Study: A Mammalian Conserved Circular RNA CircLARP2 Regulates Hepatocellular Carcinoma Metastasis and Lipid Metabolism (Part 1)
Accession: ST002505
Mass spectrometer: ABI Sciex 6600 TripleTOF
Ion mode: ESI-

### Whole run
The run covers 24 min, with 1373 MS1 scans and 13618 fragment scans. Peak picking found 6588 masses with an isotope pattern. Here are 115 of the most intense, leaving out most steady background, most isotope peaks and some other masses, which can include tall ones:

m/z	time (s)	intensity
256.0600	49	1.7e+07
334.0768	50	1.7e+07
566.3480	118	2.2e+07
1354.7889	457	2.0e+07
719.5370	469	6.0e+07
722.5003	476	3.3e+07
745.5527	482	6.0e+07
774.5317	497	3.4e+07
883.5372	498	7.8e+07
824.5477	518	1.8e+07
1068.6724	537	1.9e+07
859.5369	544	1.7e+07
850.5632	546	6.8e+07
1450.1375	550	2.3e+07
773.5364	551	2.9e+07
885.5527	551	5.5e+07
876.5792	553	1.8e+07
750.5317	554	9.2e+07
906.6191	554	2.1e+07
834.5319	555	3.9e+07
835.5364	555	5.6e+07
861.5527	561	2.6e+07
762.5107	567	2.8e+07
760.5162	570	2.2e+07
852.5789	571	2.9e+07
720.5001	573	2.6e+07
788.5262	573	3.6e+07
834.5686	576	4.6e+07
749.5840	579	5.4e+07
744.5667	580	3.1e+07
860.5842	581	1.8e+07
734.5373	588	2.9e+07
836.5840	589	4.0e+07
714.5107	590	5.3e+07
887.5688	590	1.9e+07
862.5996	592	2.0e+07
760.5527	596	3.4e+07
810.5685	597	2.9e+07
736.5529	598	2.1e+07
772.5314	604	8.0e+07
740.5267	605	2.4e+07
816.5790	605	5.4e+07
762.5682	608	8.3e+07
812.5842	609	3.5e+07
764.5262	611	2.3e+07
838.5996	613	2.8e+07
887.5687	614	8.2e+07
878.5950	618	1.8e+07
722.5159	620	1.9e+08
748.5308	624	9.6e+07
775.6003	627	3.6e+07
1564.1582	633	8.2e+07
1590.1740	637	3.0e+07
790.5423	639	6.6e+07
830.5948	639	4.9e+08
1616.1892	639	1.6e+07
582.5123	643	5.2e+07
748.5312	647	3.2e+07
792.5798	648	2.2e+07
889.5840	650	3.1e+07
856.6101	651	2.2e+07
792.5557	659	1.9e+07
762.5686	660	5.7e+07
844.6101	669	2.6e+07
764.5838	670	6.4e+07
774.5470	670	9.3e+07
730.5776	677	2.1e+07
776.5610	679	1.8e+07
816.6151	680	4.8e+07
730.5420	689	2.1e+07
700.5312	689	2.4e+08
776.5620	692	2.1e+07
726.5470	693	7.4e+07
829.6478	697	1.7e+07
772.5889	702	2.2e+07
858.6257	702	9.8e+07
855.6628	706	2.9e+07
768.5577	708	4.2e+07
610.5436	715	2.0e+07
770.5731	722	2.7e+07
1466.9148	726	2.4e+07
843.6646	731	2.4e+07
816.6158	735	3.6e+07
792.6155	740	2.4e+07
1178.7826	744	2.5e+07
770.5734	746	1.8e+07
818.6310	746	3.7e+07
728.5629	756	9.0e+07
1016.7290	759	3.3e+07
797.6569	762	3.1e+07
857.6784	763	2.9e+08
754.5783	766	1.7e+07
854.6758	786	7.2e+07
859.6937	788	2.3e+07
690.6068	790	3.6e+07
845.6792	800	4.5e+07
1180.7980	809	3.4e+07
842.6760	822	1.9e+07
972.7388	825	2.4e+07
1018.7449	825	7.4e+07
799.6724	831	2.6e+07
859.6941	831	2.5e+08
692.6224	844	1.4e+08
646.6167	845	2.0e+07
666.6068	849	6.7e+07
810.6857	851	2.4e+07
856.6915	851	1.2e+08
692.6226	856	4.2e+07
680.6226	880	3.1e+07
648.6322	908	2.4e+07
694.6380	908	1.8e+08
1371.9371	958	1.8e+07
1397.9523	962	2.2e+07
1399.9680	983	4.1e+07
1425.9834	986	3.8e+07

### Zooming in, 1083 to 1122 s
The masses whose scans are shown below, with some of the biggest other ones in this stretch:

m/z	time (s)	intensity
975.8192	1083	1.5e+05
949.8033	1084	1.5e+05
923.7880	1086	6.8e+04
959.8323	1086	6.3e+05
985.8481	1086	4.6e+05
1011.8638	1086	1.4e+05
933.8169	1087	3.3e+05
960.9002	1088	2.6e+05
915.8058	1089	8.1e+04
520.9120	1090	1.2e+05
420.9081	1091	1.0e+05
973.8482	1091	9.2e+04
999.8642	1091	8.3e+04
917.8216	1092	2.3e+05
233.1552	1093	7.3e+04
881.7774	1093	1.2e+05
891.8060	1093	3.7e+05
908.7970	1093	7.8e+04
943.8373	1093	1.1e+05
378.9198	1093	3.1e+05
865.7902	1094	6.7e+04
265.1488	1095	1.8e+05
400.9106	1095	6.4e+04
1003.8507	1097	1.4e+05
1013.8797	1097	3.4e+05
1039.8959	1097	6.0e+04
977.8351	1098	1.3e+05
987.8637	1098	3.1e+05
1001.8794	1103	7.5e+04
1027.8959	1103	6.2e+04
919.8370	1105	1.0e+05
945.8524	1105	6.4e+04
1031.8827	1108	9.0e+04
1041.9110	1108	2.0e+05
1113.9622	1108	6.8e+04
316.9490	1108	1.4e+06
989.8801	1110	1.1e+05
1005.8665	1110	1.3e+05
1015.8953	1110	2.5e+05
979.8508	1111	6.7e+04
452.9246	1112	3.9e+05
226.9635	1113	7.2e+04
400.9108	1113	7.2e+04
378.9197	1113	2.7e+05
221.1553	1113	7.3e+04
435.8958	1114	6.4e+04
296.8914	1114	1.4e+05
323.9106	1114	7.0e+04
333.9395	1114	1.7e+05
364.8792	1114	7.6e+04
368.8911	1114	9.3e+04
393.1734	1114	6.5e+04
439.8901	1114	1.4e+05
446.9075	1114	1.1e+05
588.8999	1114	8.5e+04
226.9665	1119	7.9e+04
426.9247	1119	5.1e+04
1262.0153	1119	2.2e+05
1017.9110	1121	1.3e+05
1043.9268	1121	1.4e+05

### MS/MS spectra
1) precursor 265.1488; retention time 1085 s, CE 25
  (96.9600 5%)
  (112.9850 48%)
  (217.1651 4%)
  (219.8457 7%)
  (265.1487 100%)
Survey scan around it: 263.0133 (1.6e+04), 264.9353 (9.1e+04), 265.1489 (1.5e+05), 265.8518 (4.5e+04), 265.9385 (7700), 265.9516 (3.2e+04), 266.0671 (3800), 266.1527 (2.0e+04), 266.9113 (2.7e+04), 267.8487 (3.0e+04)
Ion formula probably C12H25O4S-.

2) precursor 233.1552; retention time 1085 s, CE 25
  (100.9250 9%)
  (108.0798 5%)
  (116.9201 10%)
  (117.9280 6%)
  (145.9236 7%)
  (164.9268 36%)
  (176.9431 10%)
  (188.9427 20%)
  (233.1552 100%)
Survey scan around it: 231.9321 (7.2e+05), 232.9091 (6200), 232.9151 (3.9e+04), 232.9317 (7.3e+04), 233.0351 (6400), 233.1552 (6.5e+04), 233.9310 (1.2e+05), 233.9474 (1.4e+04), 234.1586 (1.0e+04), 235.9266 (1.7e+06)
Reads as inorganic or metal-containing ion. The spectrum may be mixed.

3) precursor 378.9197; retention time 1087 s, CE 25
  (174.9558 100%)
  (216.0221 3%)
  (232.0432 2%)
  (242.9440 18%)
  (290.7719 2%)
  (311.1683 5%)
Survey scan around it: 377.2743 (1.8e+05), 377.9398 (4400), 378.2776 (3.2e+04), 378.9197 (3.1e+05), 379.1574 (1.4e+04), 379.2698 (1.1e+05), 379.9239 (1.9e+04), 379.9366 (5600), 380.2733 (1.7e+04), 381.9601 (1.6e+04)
Reads as inorganic or metal-containing ion.

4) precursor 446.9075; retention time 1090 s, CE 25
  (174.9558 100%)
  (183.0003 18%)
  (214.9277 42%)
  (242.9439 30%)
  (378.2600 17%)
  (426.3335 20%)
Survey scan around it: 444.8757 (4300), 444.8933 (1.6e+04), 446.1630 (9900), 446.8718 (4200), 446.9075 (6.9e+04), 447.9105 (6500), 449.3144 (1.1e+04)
Reads as inorganic or metal-containing ion.

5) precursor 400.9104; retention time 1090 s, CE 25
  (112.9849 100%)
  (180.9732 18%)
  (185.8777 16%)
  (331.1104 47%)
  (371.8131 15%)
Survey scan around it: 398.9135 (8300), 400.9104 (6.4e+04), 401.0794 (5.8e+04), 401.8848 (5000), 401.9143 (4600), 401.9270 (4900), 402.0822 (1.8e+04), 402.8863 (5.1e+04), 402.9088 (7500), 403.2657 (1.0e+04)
Reads as inorganic or metal-containing ion.

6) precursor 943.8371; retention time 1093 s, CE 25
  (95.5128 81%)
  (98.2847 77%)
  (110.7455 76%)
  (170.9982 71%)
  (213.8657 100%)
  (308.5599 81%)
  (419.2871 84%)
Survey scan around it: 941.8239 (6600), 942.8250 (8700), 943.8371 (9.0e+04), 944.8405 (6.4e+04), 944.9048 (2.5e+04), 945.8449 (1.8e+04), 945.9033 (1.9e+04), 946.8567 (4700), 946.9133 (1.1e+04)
Ion formula probably C60H111O7-. Much of the strong signal is not assigned to this ion.

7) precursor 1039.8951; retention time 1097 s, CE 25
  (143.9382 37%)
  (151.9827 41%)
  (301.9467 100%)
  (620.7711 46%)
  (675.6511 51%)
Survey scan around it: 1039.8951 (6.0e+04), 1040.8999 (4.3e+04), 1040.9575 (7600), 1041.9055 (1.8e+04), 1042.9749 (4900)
Ion formula probably C66H119O8-. Much of the strong signal is not assigned to this ion.

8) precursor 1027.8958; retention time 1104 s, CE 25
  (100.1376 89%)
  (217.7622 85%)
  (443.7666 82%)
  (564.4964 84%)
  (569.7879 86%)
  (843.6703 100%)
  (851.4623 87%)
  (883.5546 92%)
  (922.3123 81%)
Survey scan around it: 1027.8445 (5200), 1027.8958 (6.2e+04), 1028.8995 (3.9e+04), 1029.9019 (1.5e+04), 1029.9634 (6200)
Ion formula probably C65H119O8-. A better scan would help confirm this. Much of the strong signal is not assigned to this ion.

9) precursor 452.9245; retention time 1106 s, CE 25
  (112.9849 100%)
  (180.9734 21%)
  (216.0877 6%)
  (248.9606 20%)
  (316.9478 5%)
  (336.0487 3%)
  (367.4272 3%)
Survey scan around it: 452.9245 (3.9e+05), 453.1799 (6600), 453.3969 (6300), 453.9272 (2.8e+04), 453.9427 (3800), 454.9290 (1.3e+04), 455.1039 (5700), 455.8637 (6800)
Reads as inorganic or metal-containing ion.

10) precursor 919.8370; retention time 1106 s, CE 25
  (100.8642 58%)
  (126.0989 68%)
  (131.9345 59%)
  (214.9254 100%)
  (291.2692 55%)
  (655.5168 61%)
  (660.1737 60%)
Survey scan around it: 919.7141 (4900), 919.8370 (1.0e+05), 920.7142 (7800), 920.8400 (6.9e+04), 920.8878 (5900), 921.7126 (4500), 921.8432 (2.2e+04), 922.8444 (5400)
Ion formula probably C58H111O7-. Much of the strong signal is not assigned to this ion.

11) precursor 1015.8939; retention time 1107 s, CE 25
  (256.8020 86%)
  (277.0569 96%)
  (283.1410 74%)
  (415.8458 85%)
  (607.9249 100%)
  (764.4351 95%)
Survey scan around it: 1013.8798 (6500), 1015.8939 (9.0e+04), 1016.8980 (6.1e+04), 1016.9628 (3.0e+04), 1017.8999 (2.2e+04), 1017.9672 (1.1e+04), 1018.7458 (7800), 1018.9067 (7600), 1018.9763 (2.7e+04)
Ion formula probably C64H119O8-. A better scan would help confirm this. Much of the strong signal is not assigned to this ion.

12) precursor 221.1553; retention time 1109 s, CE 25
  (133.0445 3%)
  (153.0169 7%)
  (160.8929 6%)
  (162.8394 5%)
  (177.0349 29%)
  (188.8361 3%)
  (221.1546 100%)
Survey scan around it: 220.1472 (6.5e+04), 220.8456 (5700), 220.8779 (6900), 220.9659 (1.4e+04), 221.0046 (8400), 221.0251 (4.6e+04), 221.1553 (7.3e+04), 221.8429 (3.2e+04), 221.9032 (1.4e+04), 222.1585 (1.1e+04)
Ion formula C14H21O2-; adduct and structure open. Possibly formed in the source. The spectrum may be mixed.

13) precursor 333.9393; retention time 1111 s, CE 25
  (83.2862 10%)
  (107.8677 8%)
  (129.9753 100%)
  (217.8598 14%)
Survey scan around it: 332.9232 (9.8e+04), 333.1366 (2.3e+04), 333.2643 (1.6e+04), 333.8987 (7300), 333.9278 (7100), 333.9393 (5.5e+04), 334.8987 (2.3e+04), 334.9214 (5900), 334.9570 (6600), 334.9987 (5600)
Reads as inorganic or metal-containing ion. A better scan would help confirm this.

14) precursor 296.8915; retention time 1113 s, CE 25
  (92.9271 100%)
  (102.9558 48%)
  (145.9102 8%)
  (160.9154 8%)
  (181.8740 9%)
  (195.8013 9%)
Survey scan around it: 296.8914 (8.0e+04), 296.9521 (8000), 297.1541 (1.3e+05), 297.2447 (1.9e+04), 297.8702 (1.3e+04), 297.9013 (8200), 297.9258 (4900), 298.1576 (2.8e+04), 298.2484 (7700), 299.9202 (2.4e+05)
Reads as inorganic or metal-containing ion. The spectrum may be mixed.

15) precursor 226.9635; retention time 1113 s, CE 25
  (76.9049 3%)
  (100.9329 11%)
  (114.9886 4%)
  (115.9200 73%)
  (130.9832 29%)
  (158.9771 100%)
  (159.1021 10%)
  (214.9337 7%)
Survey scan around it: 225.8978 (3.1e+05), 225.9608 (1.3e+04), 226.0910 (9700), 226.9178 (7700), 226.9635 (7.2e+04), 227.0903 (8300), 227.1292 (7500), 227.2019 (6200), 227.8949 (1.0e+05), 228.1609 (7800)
Reads as inorganic or metal-containing ion.

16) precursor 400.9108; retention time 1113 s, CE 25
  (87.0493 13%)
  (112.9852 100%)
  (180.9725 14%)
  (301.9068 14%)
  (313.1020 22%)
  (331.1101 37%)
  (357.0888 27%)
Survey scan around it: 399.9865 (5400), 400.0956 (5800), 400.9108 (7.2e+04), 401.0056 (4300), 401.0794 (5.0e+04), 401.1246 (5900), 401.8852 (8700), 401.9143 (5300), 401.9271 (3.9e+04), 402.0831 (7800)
Reads as inorganic or metal-containing ion. A better scan would help confirm this.

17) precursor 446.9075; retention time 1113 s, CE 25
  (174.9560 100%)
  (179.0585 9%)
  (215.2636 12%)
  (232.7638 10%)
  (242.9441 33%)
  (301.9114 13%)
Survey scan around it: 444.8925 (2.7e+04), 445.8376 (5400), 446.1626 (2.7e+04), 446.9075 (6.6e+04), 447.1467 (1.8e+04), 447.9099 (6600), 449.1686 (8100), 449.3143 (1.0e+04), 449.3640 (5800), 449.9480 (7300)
Reads as inorganic or metal-containing ion.

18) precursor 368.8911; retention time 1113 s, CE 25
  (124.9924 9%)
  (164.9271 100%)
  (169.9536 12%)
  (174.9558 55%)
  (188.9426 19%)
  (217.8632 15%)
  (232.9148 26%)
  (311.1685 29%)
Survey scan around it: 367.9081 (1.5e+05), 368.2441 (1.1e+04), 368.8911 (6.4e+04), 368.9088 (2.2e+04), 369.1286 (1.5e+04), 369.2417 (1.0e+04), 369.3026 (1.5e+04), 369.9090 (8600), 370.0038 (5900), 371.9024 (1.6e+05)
Reads as inorganic or metal-containing ion.

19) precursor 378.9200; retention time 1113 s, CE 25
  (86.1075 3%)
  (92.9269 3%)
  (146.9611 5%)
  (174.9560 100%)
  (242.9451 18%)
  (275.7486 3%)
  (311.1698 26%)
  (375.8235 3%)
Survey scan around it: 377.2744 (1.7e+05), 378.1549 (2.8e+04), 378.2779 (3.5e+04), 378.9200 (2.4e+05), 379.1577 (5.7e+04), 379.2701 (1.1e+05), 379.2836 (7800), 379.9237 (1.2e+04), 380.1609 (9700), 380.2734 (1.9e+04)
Reads as inorganic or metal-containing ion.

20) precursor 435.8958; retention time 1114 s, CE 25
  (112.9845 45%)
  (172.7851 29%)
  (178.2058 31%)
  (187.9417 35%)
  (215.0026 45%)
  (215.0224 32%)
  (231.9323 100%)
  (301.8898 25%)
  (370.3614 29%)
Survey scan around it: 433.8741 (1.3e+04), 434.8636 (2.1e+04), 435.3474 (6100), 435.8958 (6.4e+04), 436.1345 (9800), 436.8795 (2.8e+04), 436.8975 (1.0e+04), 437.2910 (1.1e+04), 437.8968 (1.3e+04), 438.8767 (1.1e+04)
Reads as inorganic or metal-containing ion. A better scan would help confirm this.

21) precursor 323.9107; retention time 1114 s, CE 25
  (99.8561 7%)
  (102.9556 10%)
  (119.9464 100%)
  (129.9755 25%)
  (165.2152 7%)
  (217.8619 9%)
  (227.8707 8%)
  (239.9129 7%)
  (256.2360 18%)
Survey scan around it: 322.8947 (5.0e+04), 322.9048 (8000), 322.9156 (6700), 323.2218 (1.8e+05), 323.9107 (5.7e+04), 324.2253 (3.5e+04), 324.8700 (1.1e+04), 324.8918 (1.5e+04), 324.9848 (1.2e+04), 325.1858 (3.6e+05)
Reads as inorganic or metal-containing ion.

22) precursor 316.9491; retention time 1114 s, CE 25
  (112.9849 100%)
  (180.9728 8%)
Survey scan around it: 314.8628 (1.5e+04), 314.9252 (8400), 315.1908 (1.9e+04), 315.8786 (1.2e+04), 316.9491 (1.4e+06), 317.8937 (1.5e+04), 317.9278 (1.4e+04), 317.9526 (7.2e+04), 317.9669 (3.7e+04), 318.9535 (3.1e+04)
Likely salt cluster ion: C5HO6F6Na2-.

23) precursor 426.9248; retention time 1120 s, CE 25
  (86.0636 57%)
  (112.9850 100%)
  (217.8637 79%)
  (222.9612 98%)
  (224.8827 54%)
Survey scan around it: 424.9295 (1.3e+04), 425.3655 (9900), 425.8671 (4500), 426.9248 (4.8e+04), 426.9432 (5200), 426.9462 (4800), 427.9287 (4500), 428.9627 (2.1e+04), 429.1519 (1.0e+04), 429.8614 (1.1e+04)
Reads as inorganic or metal-containing ion.

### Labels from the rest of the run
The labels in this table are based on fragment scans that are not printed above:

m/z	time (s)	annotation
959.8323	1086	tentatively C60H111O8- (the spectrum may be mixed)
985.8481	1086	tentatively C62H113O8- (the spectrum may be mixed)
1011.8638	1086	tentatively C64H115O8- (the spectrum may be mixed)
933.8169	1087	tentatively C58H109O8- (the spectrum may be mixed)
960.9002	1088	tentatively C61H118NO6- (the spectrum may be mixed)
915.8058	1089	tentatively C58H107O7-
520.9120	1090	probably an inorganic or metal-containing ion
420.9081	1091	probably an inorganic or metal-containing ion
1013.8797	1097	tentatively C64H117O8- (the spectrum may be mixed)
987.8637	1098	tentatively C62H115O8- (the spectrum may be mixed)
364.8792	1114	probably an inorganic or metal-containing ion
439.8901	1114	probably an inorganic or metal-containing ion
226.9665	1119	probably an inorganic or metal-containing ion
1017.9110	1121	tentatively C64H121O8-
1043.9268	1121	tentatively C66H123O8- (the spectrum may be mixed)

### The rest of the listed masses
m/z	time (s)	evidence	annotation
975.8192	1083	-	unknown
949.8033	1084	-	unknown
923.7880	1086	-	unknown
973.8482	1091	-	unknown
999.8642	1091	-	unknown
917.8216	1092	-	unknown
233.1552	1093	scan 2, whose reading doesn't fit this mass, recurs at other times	unknown (perhaps background, or a peak's tail)
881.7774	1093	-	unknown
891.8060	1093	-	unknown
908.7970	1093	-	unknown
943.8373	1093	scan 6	tentatively C60H111O7- (the spectrum may be mixed)
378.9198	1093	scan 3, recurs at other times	probably an inorganic or metal-containing ion (perhaps background, or a peak's tail)
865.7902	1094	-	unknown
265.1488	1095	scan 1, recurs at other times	tentatively C12H25O4S- (perhaps background, or a peak's tail)
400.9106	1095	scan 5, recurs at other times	probably an inorganic or metal-containing ion (perhaps background, or a peak's tail)
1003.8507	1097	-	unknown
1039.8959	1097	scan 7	tentatively C66H119O8- (the spectrum may be mixed)
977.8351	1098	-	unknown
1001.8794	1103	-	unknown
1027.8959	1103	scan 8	tentatively C65H119O8- (the spectrum may be mixed)
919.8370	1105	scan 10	tentatively C58H111O7- (the spectrum may be mixed)
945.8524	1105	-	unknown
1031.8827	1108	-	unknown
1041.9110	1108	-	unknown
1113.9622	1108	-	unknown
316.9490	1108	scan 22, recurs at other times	probably a salt cluster ion (perhaps background, or a peak's tail)
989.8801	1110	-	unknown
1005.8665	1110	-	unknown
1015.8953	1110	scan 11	tentatively C64H119O8- (the spectrum may be mixed)
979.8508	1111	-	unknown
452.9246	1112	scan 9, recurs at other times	probably an inorganic or metal-containing ion (perhaps background, or a peak's tail)
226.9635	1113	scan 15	probably an inorganic or metal-containing ion
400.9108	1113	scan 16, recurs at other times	probably an inorganic or metal-containing ion (perhaps background, or a peak's tail)
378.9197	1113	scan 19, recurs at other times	probably an inorganic or metal-containing ion (perhaps background, or a peak's tail)
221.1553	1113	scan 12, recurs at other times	probably C14H21O2- (the spectrum may be mixed) (perhaps background, or a peak's tail)
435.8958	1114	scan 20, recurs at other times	probably an inorganic or metal-containing ion (perhaps background, or a peak's tail)
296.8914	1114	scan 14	probably an inorganic or metal-containing ion
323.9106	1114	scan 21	probably an inorganic or metal-containing ion
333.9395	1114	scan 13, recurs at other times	probably an inorganic or metal-containing ion (perhaps background, or a peak's tail)
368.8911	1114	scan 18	probably an inorganic or metal-containing ion
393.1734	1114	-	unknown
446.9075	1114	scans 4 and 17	probably an inorganic or metal-containing ion
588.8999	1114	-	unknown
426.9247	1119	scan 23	probably an inorganic or metal-containing ion
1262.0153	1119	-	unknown